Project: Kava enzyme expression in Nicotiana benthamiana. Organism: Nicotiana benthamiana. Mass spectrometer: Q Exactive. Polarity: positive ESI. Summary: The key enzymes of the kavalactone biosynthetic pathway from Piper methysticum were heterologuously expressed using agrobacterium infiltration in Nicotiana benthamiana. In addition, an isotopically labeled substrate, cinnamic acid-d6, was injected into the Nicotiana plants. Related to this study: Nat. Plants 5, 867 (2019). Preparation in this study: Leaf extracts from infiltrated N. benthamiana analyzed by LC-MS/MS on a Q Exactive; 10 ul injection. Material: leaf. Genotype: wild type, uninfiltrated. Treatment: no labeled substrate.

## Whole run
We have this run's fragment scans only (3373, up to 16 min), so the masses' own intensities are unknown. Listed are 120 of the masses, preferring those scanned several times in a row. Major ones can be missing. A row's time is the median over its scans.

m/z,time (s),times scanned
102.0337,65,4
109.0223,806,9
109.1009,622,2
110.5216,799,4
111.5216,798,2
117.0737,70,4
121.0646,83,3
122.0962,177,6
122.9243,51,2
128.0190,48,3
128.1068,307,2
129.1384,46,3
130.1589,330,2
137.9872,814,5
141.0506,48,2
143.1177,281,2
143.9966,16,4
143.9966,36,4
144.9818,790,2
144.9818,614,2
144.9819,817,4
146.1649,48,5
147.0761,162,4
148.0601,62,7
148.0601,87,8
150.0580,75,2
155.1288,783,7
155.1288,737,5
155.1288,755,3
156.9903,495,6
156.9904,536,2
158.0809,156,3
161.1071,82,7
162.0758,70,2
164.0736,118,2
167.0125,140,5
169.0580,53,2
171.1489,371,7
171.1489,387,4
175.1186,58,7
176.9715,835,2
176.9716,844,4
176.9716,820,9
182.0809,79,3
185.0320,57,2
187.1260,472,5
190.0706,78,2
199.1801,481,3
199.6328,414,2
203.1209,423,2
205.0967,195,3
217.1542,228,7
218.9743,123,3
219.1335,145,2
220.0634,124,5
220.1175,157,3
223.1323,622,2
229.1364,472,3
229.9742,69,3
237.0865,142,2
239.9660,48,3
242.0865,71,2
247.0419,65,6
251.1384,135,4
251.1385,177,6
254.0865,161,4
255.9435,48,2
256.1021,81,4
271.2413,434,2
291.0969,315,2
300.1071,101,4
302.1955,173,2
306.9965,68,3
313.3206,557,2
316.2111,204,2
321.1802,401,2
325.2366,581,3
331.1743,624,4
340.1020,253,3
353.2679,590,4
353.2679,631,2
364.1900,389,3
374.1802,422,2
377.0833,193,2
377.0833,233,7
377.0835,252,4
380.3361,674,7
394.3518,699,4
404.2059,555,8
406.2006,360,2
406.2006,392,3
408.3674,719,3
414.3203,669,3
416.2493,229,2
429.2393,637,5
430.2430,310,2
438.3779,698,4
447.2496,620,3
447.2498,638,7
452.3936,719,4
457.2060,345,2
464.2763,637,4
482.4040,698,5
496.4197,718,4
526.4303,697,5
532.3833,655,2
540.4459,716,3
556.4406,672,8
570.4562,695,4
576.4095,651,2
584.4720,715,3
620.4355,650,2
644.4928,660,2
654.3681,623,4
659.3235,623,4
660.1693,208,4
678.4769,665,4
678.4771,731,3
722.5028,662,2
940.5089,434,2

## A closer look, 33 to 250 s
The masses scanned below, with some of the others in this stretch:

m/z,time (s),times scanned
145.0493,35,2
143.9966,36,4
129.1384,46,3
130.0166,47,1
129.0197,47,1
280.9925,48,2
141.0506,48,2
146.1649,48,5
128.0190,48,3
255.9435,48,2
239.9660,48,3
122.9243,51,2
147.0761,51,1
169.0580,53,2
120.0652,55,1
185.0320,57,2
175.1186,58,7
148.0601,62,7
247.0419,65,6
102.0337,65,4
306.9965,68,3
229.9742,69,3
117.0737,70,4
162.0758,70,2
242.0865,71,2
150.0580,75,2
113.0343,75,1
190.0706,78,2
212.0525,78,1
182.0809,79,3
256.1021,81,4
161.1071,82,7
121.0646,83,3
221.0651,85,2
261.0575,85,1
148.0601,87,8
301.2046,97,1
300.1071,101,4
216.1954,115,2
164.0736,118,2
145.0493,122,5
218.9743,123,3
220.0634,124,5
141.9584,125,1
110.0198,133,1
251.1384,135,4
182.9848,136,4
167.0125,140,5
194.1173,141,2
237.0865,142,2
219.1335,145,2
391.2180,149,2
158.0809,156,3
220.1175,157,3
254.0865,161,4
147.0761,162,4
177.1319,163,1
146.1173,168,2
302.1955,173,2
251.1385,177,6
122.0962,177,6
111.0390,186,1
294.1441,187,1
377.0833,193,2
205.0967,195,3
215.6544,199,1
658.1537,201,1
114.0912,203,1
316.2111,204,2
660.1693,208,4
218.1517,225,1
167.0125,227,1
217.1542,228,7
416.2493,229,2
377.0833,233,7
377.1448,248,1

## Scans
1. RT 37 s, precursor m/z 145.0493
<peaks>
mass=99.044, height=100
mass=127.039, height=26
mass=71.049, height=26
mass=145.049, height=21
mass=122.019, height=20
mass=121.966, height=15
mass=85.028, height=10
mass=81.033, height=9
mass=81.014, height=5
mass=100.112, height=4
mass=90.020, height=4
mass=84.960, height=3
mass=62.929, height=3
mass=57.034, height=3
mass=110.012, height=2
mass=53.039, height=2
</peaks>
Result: Composition C6H9O4+; not identified further.
Peak assignments: 71.049 = C4H7O+ (loss of C2H2O3) | 81.033 = C5H5O+ (loss of CH2O2 + H2O) | 85.028 = C4H5O2+ (loss of C2H4O2) | 99.044 = C5H7O2+ (loss of CH2O2) | 127.039 = C6H7O3+ (loss of H2O) | 145.049 = C6H9O4+ precursor

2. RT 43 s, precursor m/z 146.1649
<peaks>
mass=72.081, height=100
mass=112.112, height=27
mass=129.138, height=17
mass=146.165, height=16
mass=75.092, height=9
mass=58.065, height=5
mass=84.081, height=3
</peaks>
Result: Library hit: spermidine; C7H19N3; [M+H]+; NCCCCNCCCN.
Peak assignments: 58.065 = C3H8N+ (loss of C4H12N2) | 72.081 = C4H10N+ from *CCCCN | 75.092 = C3H11N2+ (loss of C4H9N) | 129.138 = C7H17N2+ (loss of NH3) | 146.165 = C7H20N3+ precursor

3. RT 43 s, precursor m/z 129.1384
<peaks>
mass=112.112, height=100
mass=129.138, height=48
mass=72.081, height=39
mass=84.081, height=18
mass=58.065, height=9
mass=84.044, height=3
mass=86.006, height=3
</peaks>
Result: Elutes with scan 2, and together they fit one molecule, C7H19N3, as [M+H]+ there and [M+H-NH3]+ here. That would make the ion C7H17N2+.
Peak assignments: 58.065 = C3H8N+ (loss of C4H9N) | 72.081 = C4H10N+ (loss of C3H7N) | 84.081 = C5H10N+ (loss of C2H7N) | 112.112 = C7H14N+ (loss of NH3) | 129.138 = C7H17N2+ precursor

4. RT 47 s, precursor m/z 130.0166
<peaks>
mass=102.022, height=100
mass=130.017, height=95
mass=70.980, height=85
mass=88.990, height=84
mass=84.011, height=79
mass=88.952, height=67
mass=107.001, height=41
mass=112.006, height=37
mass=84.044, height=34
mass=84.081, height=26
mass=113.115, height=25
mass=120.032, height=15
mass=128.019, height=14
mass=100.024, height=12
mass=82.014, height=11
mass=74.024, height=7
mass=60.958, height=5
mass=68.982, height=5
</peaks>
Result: Losses from the precursor: H2O to 112.006, CO to 102.022, CH2O2 to 84.011, CH4S to 82.014.

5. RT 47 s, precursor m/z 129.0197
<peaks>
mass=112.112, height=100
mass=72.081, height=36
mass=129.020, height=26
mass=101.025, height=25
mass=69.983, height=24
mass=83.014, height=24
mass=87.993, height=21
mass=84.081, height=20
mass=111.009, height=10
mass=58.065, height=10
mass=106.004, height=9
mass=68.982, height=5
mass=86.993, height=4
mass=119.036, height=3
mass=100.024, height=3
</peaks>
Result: Losses from the precursor: H2O to 111.009, CO to 101.025, CH2O2 to 83.014.

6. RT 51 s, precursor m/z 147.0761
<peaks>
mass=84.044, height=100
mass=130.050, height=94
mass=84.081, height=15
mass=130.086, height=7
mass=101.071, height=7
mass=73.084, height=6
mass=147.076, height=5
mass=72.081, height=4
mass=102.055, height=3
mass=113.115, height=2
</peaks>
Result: Putatively Glutamine (C5H10N2O3, [M+H]+): NC(=O)CCC(N)C(=O)O.
Peak assignments: 84.044 = C4H6NO+ (loss of CH5NO2) | 101.071 = C4H9N2O+ (loss of CH2O2) | 102.055 = C4H8NO2+ (loss of CH3NO) | 130.050 = C5H8NO3+ (loss of NH3) | 147.076 = C5H11N2O3+ precursor

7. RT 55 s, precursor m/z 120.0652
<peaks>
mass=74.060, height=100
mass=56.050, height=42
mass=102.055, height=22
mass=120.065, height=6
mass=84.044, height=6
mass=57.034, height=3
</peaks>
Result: Likely formula C4H9NO3 ([M+H]+, ion C4H10NO3+).
Candidates for C4H9NO3 [M+H]+, with the chance of each: 0.16 threonine, CC(O)C(N)C(=O)O | 0.84 none of these
Peak assignments: 56.050 = C3H6N+ (loss of CH2O2 + H2O) | 74.060 = C3H8NO+ (loss of CH2O2) | 84.044 = C4H6NO+ (loss of 2 H2O) | 102.055 = C4H8NO2+ (loss of H2O) | 120.065 = C4H10NO3+ precursor

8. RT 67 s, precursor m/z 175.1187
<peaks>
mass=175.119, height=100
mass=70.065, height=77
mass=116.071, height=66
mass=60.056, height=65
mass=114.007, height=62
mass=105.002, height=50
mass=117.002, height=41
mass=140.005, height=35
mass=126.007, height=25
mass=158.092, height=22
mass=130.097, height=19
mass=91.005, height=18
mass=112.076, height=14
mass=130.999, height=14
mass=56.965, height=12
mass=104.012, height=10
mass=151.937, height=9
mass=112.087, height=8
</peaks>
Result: [M+H]+ of C6H14N4O2; best candidate, uncertain: Arginine, NC(N)=NCCCC(N)C(=O)O. Likely class: Carboxylic acids and derivatives.
Candidates for C6H14N4O2 [M+H]+, with the chance of each: 0.56 Arginine, NC(N)=NCCCC(N)C(=O)O | 0.44 none of these
Peak assignments: 70.065 = C4H8N+ (loss of C2H7N3O2) | 112.087 = C5H10N3+ (loss of CH5NO2) | 116.071 = C5H10NO2+ (loss of CH5N3) | 130.097 = C5H12N3O+ (loss of CH3NO) | 158.092 = C6H12N3O2+ (loss of NH3) | 175.119 = C6H15N4O2+ precursor

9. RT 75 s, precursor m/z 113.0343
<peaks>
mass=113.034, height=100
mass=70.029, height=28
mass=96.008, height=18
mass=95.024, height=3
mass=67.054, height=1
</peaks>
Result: [M+H]+ of C4H4N2O2, probably Uracil, O=c1cc[nH]c(=O)[nH]1.
Candidates for C4H4N2O2 [M+H]+, with the chance of each: 0.79 Uracil, O=c1cc[nH]c(=O)[nH]1 | 0.21 none of these
Peak assignments: 70.029 = C3H4NO+ (loss of HNCO) | 95.024 = C4H3N2O+ (loss of H2O) | 96.008 = C4H2NO2+ (loss of NH3) | 113.034 = C4H5N2O2+ precursor

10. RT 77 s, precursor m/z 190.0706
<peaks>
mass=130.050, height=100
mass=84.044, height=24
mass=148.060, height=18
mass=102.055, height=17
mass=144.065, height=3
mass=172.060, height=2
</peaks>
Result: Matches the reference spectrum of N-acetyl-dl-glutamic acid. Formula C7H11NO5, ion [M+H]+, structure CC(O)=NC(CCC(=O)O)C(=O)O.
Peak assignments: 84.044 = C4H6NO+ (loss of C3H6O4) | 102.055 = C4H8NO2+ (loss of C3H4O3) | 130.050 = C5H8NO3+ from *CC(N=C(C)O)C(=O)O | 144.065 = C6H10NO3+ (loss of CH2O2) | 148.060 = C5H10NO4+ (loss of C2H2O) | 172.060 = C7H10NO4+ (loss of H2O)

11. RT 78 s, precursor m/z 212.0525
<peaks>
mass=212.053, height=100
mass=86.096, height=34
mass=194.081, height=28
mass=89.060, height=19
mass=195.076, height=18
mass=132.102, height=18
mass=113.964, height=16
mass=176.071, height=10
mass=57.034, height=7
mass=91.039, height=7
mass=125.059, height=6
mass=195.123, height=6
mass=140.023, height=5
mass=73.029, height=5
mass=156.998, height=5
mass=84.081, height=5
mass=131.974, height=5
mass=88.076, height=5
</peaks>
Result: Appears at about the same time as scan 10, and the two masses fit one molecule, C7H11NO5, as [M+H]+ there and [M+Na]+ here. The ion is then C7H11NNaO5+.

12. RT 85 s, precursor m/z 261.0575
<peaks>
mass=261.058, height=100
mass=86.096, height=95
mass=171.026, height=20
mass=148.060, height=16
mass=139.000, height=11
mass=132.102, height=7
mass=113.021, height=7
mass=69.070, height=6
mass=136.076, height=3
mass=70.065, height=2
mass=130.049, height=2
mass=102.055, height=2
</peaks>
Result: No confident match or formula.

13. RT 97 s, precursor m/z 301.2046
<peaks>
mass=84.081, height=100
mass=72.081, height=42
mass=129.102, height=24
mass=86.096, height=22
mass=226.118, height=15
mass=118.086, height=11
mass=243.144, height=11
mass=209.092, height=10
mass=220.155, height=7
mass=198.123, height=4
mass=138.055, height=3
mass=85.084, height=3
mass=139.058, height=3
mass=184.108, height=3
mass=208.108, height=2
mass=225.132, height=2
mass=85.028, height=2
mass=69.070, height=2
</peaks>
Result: Low-mass fragments fit 129.102 C6H13N2O+, 86.096 C5H12N+, 84.081 C5H10N+, 72.081 C4H10N+.

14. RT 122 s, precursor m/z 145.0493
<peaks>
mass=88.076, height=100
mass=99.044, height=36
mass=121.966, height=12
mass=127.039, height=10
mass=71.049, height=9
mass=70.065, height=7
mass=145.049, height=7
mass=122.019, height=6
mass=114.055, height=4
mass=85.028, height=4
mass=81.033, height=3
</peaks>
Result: Composition C6H9O4+; not identified further. Much of the strong signal is not assigned to this ion.

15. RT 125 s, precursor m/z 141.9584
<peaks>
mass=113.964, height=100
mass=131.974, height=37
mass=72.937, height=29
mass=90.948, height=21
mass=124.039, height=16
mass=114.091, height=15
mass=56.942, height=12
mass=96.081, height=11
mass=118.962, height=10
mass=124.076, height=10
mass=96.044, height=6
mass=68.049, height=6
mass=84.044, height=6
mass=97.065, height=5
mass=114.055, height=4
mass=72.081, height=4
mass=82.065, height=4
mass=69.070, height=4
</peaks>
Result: Likely iron adduct ion: FeC3H4NO2+.

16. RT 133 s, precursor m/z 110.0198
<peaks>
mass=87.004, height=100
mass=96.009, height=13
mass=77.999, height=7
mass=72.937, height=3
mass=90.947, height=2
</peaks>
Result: Reads as inorganic or metal-containing ion.

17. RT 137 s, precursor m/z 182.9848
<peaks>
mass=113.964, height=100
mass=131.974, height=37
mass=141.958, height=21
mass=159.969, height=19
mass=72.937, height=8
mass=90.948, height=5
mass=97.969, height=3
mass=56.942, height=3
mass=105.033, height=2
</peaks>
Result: Reads as inorganic or metal-containing ion.

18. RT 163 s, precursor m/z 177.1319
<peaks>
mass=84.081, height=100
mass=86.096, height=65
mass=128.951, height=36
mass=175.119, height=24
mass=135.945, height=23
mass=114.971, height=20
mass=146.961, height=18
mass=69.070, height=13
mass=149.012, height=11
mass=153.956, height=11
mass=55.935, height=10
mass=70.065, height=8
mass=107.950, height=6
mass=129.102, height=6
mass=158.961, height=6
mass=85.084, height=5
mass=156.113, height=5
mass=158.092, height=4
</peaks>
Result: Unknown.

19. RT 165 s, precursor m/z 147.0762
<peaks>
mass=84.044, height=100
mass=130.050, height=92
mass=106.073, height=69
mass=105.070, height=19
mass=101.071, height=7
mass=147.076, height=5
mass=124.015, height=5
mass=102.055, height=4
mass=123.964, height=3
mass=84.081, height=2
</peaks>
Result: [M+H]+ of C5H10N2O3, probably Glutamine, NC(=O)CCC(N)C(=O)O.
Candidates for C5H10N2O3 [M+H]+, with the chance of each: 0.80 Glutamine, NC(=O)CCC(N)C(=O)O | 0.04 [(1R)-1,4-diamino-4-oxobutyl] formate, NC(=O)CCC(N)OC=O | 0.16 none of these
Peak assignments: 84.044 = C4H6NO+ (loss of CH5NO2) | 101.071 = C4H9N2O+ (loss of CH2O2) | 130.050 = C5H8NO3+ (loss of NH3) | 147.076 = C5H11N2O3+ precursor

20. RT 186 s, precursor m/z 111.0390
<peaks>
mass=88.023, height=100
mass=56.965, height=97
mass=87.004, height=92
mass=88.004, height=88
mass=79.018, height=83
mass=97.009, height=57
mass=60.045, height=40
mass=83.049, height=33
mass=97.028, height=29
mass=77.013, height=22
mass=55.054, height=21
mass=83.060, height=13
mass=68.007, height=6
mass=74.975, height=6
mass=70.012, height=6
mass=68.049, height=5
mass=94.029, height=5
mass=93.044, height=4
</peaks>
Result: Low-mass fragments fit 60.045 C2H6NO+.

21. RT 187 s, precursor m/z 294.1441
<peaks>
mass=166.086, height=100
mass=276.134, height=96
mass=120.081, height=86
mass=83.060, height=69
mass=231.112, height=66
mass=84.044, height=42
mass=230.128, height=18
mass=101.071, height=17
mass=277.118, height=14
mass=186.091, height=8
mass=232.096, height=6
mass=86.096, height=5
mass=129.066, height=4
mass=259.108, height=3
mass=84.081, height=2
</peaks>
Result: [M+H]+ of C14H19N3O4; a weak lead is Gln-Phe, NC(=O)CCC(N)C(=O)NC(Cc1ccccc1)C(=O)O or something close to it.
Peak assignments: 83.060 = C4H7N2+ | 84.044 = C4H6NO+ | 86.096 = C5H12N+ | 101.071 = C4H9N2O+ (loss of C10H11NO3) | 120.081 = C8H10N+ (loss of C6H10N2O4) | 166.086 = C9H12NO2+ (loss of C5H8N2O2) | 186.091 = C12H12NO+ (loss of C2H8N2O3) | 230.128 = C13H16N3O+ (loss of CH2O2 + H2O) | 231.112 = C13H15N2O2+ (loss of CH5NO2) | 232.096 = C13H14NO3+ (loss of CH6N2O) | 276.134 = C14H18N3O3+ (loss of H2O) | 277.118 = C14H17N2O4+ (loss of NH3)

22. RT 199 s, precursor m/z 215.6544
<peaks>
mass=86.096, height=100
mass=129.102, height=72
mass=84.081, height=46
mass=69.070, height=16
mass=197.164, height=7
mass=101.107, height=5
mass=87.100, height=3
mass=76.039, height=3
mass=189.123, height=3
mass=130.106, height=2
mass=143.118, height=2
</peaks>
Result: Unassigned.

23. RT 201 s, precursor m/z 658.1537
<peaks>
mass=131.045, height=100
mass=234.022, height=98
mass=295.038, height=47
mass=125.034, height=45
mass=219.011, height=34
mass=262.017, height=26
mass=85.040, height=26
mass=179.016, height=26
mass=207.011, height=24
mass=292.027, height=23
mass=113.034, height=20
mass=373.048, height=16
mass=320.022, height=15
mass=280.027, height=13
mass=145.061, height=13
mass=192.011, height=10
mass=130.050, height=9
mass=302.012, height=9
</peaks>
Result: Ion formula probably C26H32N3O15S+.
Peak assignments: 85.040 = C3H5N2O+ | 113.034 = C4H5N2O2+ | 125.034 = C5H5N2O2+ | 130.050 = C5H8NO3+ | 131.045 = C4H7N2O3+ | 145.061 = C5H9N2O3+ | 179.016 = C9H7O2S+ | 192.011 = C9H6NO2S+ | 207.011 = C10H7O3S+ | 219.011 = C11H7O3S+ | 234.022 = C11H8NO3S+ | 262.017 = C12H8NO4S+ | 280.027 = C12H10NO5S+ | 292.027 = C13H10NO5S+ | 302.012 = C14H8NO5S+ | 320.022 = C14H10NO6S+ | 373.048 = C17H13N2O6S+

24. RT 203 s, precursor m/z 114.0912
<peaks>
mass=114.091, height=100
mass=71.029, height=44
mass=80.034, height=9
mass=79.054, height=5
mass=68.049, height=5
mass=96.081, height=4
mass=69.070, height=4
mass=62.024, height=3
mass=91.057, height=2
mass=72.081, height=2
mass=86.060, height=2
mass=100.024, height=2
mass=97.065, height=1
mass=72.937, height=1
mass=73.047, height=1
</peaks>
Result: Composition C6H12NO+; not identified further.

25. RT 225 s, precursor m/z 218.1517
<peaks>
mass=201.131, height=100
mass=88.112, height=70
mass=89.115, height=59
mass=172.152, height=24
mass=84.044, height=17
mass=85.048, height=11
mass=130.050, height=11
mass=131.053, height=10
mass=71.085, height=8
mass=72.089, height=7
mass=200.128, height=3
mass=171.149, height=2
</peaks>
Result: Low-mass fragments fit 130.050 C5H8NO3+, 88.112 C5H14N+, 84.044 C4H6NO+, 71.085 C5H11+.

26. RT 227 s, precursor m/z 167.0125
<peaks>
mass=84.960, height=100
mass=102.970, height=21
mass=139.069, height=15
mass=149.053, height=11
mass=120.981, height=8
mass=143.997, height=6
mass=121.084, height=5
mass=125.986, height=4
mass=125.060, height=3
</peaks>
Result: Reads as inorganic or metal-containing ion.

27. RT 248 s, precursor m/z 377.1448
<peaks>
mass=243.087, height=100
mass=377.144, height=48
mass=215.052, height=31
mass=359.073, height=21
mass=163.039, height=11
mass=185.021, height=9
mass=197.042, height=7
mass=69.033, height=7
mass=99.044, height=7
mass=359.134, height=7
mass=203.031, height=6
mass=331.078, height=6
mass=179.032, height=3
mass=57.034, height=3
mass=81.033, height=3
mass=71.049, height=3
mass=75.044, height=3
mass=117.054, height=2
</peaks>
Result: [M+H]+ of C17H20N4O6, probably Riboflavin, Cc1cc2nc3c(=O)[nH]c(=O)nc-3n(CC(O)C(O)C(O)CO)c2cc1C.
Candidates for C17H20N4O6 [M+H]+, with the chance of each: 0.71 Riboflavin, Cc1cc2nc3c(=O)[nH]c(=O)nc-3n(CC(O)C(O)C(O)CO)c2cc1C | 0.08 Cc1cccc2c1nc1c(=O)n(C)c(=O)nc-1n2CC(O)C(O)C(O)CO | 0.08 Cc1cc2nc3[nH]c(=O)n(CC(O)C(O)C(O)CO)c(=O)c3nc2cc1C | 0.07 Cc1cc2nc(-c3nnco3)c(=O)n(CC(O)C(O)C(O)CO)c2cc1C | 0.06 none of these
Peak assignments: 69.033 = C4H5O+ | 99.044 = C5H7O2+ | 163.039 = C9H7O3+ | 243.087 = C12H11N4O2+ from *n1c2nc(=O)[nH]c(=O)c-2nc2cc(C)c(C)cc21 | 359.134 = C17H19N4O5+ (loss of H2O) | 377.144 = C17H21N4O6+ precursor

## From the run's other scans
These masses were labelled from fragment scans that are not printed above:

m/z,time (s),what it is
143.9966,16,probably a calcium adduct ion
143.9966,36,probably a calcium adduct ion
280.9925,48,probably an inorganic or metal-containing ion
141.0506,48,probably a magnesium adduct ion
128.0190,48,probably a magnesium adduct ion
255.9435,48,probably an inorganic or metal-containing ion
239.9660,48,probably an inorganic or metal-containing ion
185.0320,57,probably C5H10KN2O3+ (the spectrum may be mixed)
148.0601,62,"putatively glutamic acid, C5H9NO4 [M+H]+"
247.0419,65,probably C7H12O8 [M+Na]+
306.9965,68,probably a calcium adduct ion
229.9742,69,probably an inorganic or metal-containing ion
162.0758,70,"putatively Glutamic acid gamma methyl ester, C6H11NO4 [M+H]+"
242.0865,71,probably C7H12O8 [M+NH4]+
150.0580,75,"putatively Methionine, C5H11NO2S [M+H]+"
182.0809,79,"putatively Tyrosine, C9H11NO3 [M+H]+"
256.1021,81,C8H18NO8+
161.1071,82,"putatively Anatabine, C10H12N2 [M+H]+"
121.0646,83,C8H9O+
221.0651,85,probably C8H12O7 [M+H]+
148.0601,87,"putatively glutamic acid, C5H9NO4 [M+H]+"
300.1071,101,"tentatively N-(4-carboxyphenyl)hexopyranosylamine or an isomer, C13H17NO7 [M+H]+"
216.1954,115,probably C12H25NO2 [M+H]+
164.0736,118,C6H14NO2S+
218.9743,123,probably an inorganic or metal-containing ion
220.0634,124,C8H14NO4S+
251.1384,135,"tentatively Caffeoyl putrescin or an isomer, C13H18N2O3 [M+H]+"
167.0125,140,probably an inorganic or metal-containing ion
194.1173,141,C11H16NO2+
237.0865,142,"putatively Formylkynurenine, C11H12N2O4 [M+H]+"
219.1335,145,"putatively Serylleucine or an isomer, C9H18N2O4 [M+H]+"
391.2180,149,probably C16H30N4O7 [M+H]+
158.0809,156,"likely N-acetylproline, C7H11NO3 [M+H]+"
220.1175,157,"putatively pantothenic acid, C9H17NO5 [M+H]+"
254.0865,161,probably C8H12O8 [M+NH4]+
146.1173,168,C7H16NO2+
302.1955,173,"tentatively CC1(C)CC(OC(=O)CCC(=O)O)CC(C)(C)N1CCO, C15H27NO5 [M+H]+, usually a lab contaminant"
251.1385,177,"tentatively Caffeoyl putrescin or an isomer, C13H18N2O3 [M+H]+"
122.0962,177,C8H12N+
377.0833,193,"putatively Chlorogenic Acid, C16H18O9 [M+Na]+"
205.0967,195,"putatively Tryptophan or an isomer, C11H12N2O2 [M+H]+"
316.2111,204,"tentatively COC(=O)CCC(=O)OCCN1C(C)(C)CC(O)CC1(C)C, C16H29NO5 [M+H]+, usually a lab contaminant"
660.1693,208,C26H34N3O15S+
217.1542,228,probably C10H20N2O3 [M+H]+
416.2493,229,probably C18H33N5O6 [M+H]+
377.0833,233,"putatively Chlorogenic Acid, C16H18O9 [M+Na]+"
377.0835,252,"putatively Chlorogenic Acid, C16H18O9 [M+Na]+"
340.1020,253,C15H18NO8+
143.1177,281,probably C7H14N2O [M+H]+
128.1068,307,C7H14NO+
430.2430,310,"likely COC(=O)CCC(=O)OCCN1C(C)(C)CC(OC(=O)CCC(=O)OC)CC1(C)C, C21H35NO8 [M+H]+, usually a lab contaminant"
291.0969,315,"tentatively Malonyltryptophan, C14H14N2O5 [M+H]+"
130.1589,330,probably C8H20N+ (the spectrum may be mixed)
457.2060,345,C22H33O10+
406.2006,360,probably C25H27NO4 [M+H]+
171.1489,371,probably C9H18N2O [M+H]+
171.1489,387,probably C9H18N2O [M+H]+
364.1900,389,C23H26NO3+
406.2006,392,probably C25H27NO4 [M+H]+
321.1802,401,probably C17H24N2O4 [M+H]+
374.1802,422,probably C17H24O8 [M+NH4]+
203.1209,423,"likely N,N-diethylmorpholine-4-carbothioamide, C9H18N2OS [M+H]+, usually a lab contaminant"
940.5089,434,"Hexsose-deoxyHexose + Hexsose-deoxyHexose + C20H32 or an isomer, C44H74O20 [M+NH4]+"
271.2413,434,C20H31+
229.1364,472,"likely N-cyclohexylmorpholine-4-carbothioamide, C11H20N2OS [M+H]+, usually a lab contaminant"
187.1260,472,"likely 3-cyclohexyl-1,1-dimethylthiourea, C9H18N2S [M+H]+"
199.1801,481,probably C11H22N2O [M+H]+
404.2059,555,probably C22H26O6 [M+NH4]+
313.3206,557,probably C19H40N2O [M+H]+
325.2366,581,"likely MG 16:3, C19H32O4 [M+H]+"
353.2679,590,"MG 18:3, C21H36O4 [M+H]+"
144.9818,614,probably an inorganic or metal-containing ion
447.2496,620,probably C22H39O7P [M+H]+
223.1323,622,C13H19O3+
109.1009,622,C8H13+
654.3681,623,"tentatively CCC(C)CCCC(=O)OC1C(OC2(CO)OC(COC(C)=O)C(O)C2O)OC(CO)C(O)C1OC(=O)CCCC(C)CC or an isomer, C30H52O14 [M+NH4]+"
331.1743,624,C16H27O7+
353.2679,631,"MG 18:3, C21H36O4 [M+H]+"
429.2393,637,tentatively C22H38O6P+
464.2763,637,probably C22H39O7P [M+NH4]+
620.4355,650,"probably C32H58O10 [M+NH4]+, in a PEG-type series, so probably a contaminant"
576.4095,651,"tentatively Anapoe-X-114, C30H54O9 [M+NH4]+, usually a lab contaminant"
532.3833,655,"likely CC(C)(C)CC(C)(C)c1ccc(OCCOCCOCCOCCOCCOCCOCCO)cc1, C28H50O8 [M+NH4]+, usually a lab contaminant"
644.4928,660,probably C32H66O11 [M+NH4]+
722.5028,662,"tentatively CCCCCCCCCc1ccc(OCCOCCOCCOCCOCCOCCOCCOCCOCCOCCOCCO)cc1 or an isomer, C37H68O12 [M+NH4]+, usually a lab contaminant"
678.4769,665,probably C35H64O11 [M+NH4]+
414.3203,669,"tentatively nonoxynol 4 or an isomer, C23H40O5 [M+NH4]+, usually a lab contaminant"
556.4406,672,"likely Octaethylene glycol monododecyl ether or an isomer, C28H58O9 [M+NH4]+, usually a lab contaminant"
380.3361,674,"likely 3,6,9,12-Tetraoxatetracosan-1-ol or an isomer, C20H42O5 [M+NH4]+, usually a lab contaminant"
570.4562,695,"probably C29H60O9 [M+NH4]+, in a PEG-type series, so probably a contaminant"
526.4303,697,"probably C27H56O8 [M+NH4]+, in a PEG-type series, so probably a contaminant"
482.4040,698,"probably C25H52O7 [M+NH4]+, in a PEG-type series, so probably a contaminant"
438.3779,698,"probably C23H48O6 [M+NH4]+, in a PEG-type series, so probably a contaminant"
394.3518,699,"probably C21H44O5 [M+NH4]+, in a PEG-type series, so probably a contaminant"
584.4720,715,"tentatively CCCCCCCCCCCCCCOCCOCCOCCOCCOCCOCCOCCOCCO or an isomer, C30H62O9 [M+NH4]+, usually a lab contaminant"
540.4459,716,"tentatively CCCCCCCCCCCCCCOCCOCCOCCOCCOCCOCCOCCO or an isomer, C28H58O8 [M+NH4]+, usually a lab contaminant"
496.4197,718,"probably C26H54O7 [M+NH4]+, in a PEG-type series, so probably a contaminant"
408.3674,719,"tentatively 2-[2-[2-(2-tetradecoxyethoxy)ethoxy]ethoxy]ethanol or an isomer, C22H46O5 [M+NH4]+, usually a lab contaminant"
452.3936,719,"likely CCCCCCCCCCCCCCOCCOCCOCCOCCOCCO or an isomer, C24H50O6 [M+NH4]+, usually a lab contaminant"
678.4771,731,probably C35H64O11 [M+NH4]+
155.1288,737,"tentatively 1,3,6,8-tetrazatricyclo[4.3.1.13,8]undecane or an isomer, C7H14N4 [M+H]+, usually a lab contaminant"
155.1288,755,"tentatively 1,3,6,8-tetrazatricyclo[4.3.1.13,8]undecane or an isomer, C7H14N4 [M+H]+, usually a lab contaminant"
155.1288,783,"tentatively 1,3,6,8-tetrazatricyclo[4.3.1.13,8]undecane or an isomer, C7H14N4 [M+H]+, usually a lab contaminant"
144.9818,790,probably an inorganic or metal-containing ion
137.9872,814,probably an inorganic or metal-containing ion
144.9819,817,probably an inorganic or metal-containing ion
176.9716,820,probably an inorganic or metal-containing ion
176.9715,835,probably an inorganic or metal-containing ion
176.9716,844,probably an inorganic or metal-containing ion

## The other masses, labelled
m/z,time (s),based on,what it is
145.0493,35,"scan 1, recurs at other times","C6H9O4+ (perhaps background, or a peak's tail)"
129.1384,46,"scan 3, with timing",probably [M+H-NH3]+ of the molecule that gives 146.1649 (putatively spermidine)
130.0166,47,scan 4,unknown
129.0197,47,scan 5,unknown
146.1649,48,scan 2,"putatively spermidine, C7H19N3 [M+H]+"
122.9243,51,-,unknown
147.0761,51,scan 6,"putatively Glutamine, C5H10N2O3 [M+H]+"
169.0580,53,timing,probably [M+Na]+ of the molecule that gives 147.0761 (putatively Glutamine)
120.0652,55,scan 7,probably C4H9NO3 [M+H]+
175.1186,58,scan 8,"tentatively Arginine, C6H14N4O2 [M+H]+"
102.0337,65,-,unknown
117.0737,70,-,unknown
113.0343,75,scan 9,"likely Uracil, C4H4N2O2 [M+H]+"
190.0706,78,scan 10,"putatively N-acetyl-dl-glutamic acid, C7H11NO5 [M+H]+"
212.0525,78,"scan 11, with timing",probably [M+Na]+ of the molecule that gives 190.0706 (putatively N-acetyl-dl-glutamic acid)
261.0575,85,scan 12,unknown
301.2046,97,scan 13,unknown
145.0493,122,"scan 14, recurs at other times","probably C6H9O4+ (the spectrum may be mixed) (perhaps background, or a peak's tail)"
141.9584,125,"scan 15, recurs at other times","probably an iron adduct ion (perhaps background, or a peak's tail)"
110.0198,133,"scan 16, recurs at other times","probably an inorganic or metal-containing ion (perhaps background, or a peak's tail)"
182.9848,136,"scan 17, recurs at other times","probably an inorganic or metal-containing ion (perhaps background, or a peak's tail)"
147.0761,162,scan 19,"likely Glutamine, C5H10N2O3 [M+H]+"
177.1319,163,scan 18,unknown
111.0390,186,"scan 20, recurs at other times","unknown (perhaps background, or a peak's tail)"
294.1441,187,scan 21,"tentatively Gln-Phe or an isomer, C14H19N3O4 [M+H]+"
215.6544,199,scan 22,unknown
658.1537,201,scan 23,tentatively C26H32N3O15S+
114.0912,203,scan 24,probably C6H12NO+
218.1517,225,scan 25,unknown
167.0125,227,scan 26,probably an inorganic or metal-containing ion
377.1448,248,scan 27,"likely Riboflavin, C17H20N4O6 [M+H]+"
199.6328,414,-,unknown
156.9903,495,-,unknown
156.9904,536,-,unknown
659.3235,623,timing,probably [M+Na]+ of the molecule that gives 654.3681 (C30H52O14)
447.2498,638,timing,probably [M+H]+ of the molecule that gives 464.2763 (C22H39O7P)
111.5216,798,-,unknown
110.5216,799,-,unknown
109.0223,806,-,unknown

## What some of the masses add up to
- At 48 s, 2 masses probably come from one molecule, putatively spermidine (C7H19N3): 146.1649 [M+H]+ and 129.1384 [M+H-NH3]+.
- At 51 s, 2 masses probably come from one molecule, putatively Glutamine (C5H10N2O3): 147.0761 [M+H]+ and 169.0580 [M+Na]+.
- At 78 s, 2 masses probably come from one molecule, putatively N-acetyl-dl-glutamic acid (C7H11NO5): 190.0706 [M+H]+ and 212.0525 [M+Na]+.
- At 623 s, 2 masses probably come from one molecule, tentatively CCC(C)CCCC(=O)OC1C(OC2(CO)OC(COC(C)=O)C(O)C2O)OC(CO)C(O)C1OC(=O)CCCC(C)CC or an isomer (C30H52O14): 654.3681 [M+NH4]+ and 659.3235 [M+Na]+.
- At 637 s, 2 masses probably come from one molecule, C22H39O7P: 464.2763 [M+NH4]+ and 447.2498 [M+H]+.